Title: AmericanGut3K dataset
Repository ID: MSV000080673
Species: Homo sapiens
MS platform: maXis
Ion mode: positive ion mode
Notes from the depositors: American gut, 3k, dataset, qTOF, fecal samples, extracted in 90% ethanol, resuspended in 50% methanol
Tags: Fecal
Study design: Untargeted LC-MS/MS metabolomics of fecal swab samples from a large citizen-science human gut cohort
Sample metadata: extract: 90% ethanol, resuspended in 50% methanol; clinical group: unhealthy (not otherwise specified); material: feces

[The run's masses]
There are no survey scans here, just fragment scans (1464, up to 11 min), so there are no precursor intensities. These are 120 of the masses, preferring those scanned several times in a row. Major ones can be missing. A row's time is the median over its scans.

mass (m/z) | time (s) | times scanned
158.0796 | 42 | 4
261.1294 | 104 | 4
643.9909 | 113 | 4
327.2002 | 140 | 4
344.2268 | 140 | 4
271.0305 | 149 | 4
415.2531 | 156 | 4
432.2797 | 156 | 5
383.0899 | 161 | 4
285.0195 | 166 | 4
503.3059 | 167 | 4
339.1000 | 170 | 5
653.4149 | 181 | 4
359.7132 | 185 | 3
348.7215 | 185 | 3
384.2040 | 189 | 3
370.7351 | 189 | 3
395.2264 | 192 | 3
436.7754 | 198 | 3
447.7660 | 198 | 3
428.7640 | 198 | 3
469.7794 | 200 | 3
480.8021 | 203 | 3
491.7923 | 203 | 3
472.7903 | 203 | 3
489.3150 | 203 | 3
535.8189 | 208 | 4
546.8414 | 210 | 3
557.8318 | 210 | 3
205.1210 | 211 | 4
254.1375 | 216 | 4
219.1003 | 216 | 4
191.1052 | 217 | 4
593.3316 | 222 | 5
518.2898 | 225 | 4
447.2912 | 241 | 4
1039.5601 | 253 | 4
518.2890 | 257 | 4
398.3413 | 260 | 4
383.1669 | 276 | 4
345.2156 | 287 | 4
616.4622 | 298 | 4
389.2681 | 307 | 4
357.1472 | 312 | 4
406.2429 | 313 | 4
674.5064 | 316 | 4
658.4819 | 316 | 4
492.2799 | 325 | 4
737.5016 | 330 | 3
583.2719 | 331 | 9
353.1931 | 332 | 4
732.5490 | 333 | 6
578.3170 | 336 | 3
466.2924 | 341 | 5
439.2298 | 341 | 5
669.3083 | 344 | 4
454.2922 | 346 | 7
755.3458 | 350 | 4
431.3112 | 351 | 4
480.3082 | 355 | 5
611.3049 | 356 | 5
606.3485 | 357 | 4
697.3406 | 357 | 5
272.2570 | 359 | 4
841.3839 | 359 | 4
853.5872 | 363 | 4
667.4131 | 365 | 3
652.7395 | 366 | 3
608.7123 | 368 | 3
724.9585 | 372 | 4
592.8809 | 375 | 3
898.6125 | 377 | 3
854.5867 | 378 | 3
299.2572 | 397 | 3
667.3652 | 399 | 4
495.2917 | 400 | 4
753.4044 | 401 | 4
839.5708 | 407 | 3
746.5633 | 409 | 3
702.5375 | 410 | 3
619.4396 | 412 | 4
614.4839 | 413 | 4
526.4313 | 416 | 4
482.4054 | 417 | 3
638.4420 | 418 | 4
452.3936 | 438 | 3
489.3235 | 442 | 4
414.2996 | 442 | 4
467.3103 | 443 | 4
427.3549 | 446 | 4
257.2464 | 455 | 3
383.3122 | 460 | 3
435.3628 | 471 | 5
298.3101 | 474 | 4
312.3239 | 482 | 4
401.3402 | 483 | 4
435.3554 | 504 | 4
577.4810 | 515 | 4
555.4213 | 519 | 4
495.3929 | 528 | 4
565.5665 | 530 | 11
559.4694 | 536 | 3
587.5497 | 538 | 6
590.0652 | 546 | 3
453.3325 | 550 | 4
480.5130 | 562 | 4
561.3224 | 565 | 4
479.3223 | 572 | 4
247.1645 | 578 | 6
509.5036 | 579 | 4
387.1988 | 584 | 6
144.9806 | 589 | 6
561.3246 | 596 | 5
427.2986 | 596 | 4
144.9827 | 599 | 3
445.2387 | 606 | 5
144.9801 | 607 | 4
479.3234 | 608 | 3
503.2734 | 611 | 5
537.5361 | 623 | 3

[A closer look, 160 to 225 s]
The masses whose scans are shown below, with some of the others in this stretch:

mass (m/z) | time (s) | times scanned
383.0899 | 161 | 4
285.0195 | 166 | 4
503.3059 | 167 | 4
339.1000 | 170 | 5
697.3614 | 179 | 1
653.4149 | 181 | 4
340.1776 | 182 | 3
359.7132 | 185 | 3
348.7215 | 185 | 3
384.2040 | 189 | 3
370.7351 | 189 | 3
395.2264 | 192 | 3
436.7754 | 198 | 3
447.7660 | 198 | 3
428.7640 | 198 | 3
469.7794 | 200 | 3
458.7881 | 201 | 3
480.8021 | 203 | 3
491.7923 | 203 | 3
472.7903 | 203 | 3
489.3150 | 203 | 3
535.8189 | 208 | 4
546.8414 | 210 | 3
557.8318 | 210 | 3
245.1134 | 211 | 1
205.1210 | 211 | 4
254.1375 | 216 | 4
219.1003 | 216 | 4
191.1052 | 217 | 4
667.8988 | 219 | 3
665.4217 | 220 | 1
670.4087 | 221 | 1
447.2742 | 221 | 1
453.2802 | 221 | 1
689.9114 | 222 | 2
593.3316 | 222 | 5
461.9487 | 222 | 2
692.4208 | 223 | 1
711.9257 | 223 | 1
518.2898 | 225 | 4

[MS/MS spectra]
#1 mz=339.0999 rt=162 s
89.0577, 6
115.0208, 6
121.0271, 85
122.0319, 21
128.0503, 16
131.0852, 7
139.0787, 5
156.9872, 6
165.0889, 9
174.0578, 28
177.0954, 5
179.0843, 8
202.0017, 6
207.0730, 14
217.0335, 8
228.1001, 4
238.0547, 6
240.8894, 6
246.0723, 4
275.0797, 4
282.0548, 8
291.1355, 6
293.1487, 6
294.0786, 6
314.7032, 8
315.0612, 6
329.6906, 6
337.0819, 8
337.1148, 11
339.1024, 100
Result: Ion formula probably C15H19N2O5S+. A better scan would help confirm this.

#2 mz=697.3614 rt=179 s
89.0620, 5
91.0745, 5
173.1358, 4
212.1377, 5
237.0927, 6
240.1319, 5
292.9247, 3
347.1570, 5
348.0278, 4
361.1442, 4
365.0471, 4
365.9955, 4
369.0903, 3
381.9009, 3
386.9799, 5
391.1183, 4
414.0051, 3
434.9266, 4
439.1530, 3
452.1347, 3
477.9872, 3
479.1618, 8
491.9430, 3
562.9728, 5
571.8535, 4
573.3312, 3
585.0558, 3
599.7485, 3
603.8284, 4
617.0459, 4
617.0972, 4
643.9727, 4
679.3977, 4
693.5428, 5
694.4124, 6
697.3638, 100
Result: Ion formula probably C30H58NaO16+. This ion alone may not settle the call.

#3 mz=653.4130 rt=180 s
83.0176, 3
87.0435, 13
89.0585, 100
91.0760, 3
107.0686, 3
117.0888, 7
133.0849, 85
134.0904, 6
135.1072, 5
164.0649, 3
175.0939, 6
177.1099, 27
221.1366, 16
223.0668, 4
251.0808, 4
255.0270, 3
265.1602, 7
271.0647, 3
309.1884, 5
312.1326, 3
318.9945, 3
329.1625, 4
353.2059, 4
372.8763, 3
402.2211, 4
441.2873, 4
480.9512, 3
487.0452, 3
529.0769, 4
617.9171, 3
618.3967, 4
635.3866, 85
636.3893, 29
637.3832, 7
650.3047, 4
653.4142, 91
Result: Fragments with one fitting formula: 89.0585 C4H9O2+, 87.0435 C4H7O2+. Possible markers: 89.0585 (polyethylene glycol unit).

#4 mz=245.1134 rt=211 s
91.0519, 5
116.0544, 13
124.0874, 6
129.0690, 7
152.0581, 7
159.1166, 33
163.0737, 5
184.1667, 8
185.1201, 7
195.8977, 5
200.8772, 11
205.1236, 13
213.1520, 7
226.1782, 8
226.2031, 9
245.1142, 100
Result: Fragments with one fitting formula: 159.1166 C12H15+.

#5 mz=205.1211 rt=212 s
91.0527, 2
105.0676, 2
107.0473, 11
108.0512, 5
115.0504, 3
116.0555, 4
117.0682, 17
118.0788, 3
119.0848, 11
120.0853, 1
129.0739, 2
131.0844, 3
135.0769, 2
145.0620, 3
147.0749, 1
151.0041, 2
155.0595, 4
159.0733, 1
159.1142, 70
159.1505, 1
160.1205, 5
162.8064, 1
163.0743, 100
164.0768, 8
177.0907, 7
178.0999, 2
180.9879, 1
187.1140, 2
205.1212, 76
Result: Neutral losses: C3H6 to 163.0743, CH2O2 to 159.1142. Fragments with one fitting formula: 119.0848 C9H11+.

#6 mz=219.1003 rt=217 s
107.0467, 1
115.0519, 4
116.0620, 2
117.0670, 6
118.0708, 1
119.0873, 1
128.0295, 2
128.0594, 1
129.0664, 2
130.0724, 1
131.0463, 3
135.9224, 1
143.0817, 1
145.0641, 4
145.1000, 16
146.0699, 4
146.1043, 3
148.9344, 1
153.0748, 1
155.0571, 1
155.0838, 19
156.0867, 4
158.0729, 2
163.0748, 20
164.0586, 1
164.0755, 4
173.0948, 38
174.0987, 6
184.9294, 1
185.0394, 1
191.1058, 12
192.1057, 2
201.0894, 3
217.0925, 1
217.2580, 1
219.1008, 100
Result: The ion is C13H15O3+. A better scan would help confirm this.
Peak assignments:
  219.1008 C13H15O3+ (precursor)
  201.0894 C13H13O2+
  191.1058 C12H15O2+
  173.0948 C12H13O+
  163.0748 C10H11O2+
  145.1000 C11H13+
  145.0641 C10H9O+

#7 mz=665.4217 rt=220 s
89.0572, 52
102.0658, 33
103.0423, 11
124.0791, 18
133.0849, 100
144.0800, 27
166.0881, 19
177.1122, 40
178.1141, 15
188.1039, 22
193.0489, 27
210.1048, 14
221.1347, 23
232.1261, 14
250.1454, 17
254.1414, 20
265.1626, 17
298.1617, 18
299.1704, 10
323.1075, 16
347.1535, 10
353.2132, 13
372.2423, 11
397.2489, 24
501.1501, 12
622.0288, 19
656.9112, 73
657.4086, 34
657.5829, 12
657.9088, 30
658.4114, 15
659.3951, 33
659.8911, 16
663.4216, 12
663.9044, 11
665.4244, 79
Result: Ion formula probably C32H66KO11+. A better scan would help confirm this. Some main peaks are unassigned, so the spectrum may be mixed.

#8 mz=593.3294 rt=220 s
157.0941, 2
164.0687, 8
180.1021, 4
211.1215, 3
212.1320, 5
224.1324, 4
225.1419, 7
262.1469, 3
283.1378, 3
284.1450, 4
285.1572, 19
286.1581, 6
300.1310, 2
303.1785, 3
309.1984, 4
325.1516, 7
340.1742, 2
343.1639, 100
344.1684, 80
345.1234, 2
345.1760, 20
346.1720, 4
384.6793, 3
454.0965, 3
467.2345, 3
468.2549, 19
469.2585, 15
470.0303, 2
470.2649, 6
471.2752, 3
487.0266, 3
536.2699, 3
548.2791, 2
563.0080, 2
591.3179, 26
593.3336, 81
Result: C33H45N4O6+; most likely C33H44N4O6 as [M+H]+. No structure assigned. Likely class: Tetrapyrroles and derivatives.
Ranked candidates for C33H44N4O6 [M+H]+:
  CCC1=C(C)C(=O)NC1CC1=NC(=Cc2[nH]c(CC3NC(=O)C(CC)C3C)c(C)c2CCC(=O)O)C(CCC(=O)O)=C1C (in silico) 12%
  CCC=C(C)C(Cc1[nH]c(C=C2N=C(CC3NC(=O)C(C)=C3CC)C(C)=C2CCC(=O)O)c(CCC(=O)O)c1C)NC=O 4%
  something else 84%
Peak assignments:
  593.3336 C33H45N4O6+ (precursor)
  469.2585 C28H37O6+
  468.2549 C31H34NO3+
  345.1760 C14H25N4O6+
  344.1684 C14H24N4O6+•
  343.1639 C19H23N2O4+
  285.1572 C14H23NO5+•
  180.1021 C10H14NO2+

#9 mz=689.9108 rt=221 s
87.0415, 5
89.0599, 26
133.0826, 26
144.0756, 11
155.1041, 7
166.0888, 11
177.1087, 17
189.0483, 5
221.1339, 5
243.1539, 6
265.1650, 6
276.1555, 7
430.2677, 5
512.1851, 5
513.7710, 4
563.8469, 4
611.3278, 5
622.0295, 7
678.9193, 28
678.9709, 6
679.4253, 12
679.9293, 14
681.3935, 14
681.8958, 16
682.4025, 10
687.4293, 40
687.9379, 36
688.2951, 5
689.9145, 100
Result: Fragments with one fitting formula: 144.0756 C5H10N3O2+, 89.0599 C4H9O2+. Possible markers: 89.0599 (polyethylene glycol unit).

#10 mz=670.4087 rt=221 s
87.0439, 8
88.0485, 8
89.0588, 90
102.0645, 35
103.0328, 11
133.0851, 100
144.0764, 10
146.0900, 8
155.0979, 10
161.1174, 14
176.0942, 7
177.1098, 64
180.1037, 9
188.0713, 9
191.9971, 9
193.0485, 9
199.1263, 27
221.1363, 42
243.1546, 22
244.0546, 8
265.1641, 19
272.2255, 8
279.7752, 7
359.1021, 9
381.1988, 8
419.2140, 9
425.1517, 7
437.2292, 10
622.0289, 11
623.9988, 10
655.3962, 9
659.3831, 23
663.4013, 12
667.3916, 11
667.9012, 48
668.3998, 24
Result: Fragments with one fitting formula: 161.1174 C8H17O3+, 89.0588 C4H9O2+, 87.0439 C4H7O2+. Possible markers: 89.0588 (polyethylene glycol unit).

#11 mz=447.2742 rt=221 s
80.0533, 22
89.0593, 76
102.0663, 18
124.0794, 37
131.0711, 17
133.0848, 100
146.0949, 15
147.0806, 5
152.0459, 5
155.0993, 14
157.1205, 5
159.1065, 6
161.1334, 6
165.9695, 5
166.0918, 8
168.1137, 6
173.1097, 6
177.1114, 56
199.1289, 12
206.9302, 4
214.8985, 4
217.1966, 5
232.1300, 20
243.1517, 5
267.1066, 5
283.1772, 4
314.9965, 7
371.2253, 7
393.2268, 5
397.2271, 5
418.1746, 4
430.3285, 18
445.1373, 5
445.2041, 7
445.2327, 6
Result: Ion formula probably C26H39O6+. A better scan would help confirm this.
Peak assignments:
  393.2268 C22H33O6+
  147.0806 C10H11O+

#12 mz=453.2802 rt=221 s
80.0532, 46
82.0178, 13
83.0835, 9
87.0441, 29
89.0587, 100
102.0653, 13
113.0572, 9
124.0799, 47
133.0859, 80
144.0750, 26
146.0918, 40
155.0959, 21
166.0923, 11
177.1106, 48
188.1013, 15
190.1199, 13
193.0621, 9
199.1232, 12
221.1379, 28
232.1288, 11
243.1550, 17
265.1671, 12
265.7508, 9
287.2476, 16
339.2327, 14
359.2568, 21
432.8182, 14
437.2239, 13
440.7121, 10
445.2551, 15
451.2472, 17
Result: Fragments with one fitting formula: 146.0918 C5H12N3O2+, 133.0859 C6H13O3+, 102.0653 C3H8N3O+, 89.0587 C4H9O2+, 87.0441 C4H7O2+. Possible markers: 133.0859 (polyethylene glycol unit), 89.0587 (polyethylene glycol unit).

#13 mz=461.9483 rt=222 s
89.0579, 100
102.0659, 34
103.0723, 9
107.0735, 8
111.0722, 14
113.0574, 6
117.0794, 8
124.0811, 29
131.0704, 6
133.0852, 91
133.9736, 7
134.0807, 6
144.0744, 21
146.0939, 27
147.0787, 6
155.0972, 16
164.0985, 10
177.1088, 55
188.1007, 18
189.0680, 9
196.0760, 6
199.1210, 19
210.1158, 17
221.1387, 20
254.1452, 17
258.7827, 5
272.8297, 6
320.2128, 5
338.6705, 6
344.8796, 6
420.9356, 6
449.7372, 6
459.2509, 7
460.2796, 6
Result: Fragments with one fitting formula: 134.0807 C5H12NO3+, 131.0704 C6H11O3+.

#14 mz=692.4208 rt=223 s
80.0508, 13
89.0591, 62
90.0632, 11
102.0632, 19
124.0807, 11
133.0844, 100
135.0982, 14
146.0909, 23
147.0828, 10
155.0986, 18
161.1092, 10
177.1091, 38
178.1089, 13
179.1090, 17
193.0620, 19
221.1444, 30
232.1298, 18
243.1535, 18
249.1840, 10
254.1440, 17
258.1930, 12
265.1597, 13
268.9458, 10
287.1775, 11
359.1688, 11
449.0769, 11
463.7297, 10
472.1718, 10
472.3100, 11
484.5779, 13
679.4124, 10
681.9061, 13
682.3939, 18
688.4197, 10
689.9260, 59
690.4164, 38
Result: Ion formula probably C34H62NO13+. A better scan would help confirm this. Some main peaks are unassigned, so the spectrum may be mixed.

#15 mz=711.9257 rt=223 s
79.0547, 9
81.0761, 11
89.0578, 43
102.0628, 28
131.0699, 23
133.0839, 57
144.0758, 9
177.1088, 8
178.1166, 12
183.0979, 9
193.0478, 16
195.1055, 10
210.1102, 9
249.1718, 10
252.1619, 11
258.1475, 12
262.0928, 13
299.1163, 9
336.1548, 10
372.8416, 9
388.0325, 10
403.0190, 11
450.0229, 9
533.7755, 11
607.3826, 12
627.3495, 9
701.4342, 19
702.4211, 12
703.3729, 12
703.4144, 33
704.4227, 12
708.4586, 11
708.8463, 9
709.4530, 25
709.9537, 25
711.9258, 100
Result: Fragments with one fitting formula: 144.0758 C5H10N3O2+, 79.0547 C6H7+.

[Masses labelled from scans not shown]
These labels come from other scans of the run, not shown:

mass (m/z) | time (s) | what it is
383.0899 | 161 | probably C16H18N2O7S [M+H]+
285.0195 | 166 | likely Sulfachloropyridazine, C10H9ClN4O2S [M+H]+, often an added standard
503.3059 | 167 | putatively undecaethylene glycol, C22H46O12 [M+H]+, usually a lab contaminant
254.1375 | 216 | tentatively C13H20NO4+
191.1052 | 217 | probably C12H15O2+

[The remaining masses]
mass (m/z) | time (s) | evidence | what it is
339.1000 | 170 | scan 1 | tentatively C15H19N2O5S+
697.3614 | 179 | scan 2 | tentatively C30H58NaO16+
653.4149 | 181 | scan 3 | unassigned
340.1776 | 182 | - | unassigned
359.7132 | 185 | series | likely a PEG-type polymer or detergent, in a series with steps of C2H4O
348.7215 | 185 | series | likely a PEG-type polymer or detergent, in a series with steps of C2H4O
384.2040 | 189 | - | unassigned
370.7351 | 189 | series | likely a PEG-type polymer or detergent, in a series with steps of C2H4O
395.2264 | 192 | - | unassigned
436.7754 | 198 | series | likely a PEG-type polymer or detergent, in a series with steps of C2H4O
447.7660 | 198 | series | likely a PEG-type polymer or detergent, in a series with steps of C2H4O
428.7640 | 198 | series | likely a PEG-type polymer or detergent, in a series with steps of C2H4O
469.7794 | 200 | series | likely a PEG-type polymer or detergent, in a series with steps of C2H4O
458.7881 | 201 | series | likely a PEG-type polymer or detergent, in a series with steps of C2H4O
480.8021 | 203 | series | likely a PEG-type polymer or detergent, in a series with steps of C2H4O
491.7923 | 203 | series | likely a PEG-type polymer or detergent, in a series with steps of C2H4O
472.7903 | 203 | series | likely a PEG-type polymer or detergent, in a series with steps of C2H4O
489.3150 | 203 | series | likely a PEG-type polymer or detergent, in a series with steps of C2H4O
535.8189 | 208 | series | likely a PEG-type polymer or detergent, in a series with steps of C2H4O
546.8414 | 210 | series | likely a PEG-type polymer or detergent, in a series with steps of C2H4O
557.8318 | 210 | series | likely a PEG-type polymer or detergent, in a series with steps of C2H4O
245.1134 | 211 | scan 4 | unassigned
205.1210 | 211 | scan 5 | unassigned
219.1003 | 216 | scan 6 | probably C13H15O3+
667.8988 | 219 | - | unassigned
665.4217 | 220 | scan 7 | tentatively C32H66KO11+ (the spectrum may be mixed)
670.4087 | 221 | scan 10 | unassigned
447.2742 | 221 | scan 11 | tentatively C26H39O6+, in a PEG-type series, so probably a contaminant
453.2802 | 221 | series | likely a PEG-type polymer or detergent, in a series with steps of C2H4O
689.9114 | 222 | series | likely a PEG-type polymer or detergent, in a series with steps of C2H4O
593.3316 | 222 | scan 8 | probably C33H44N4O6 [M+H]+
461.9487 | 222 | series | likely a PEG-type polymer or detergent, in a series with steps of C2H4O
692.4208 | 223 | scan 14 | tentatively C34H62NO13+ (the spectrum may be mixed)
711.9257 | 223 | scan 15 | unassigned
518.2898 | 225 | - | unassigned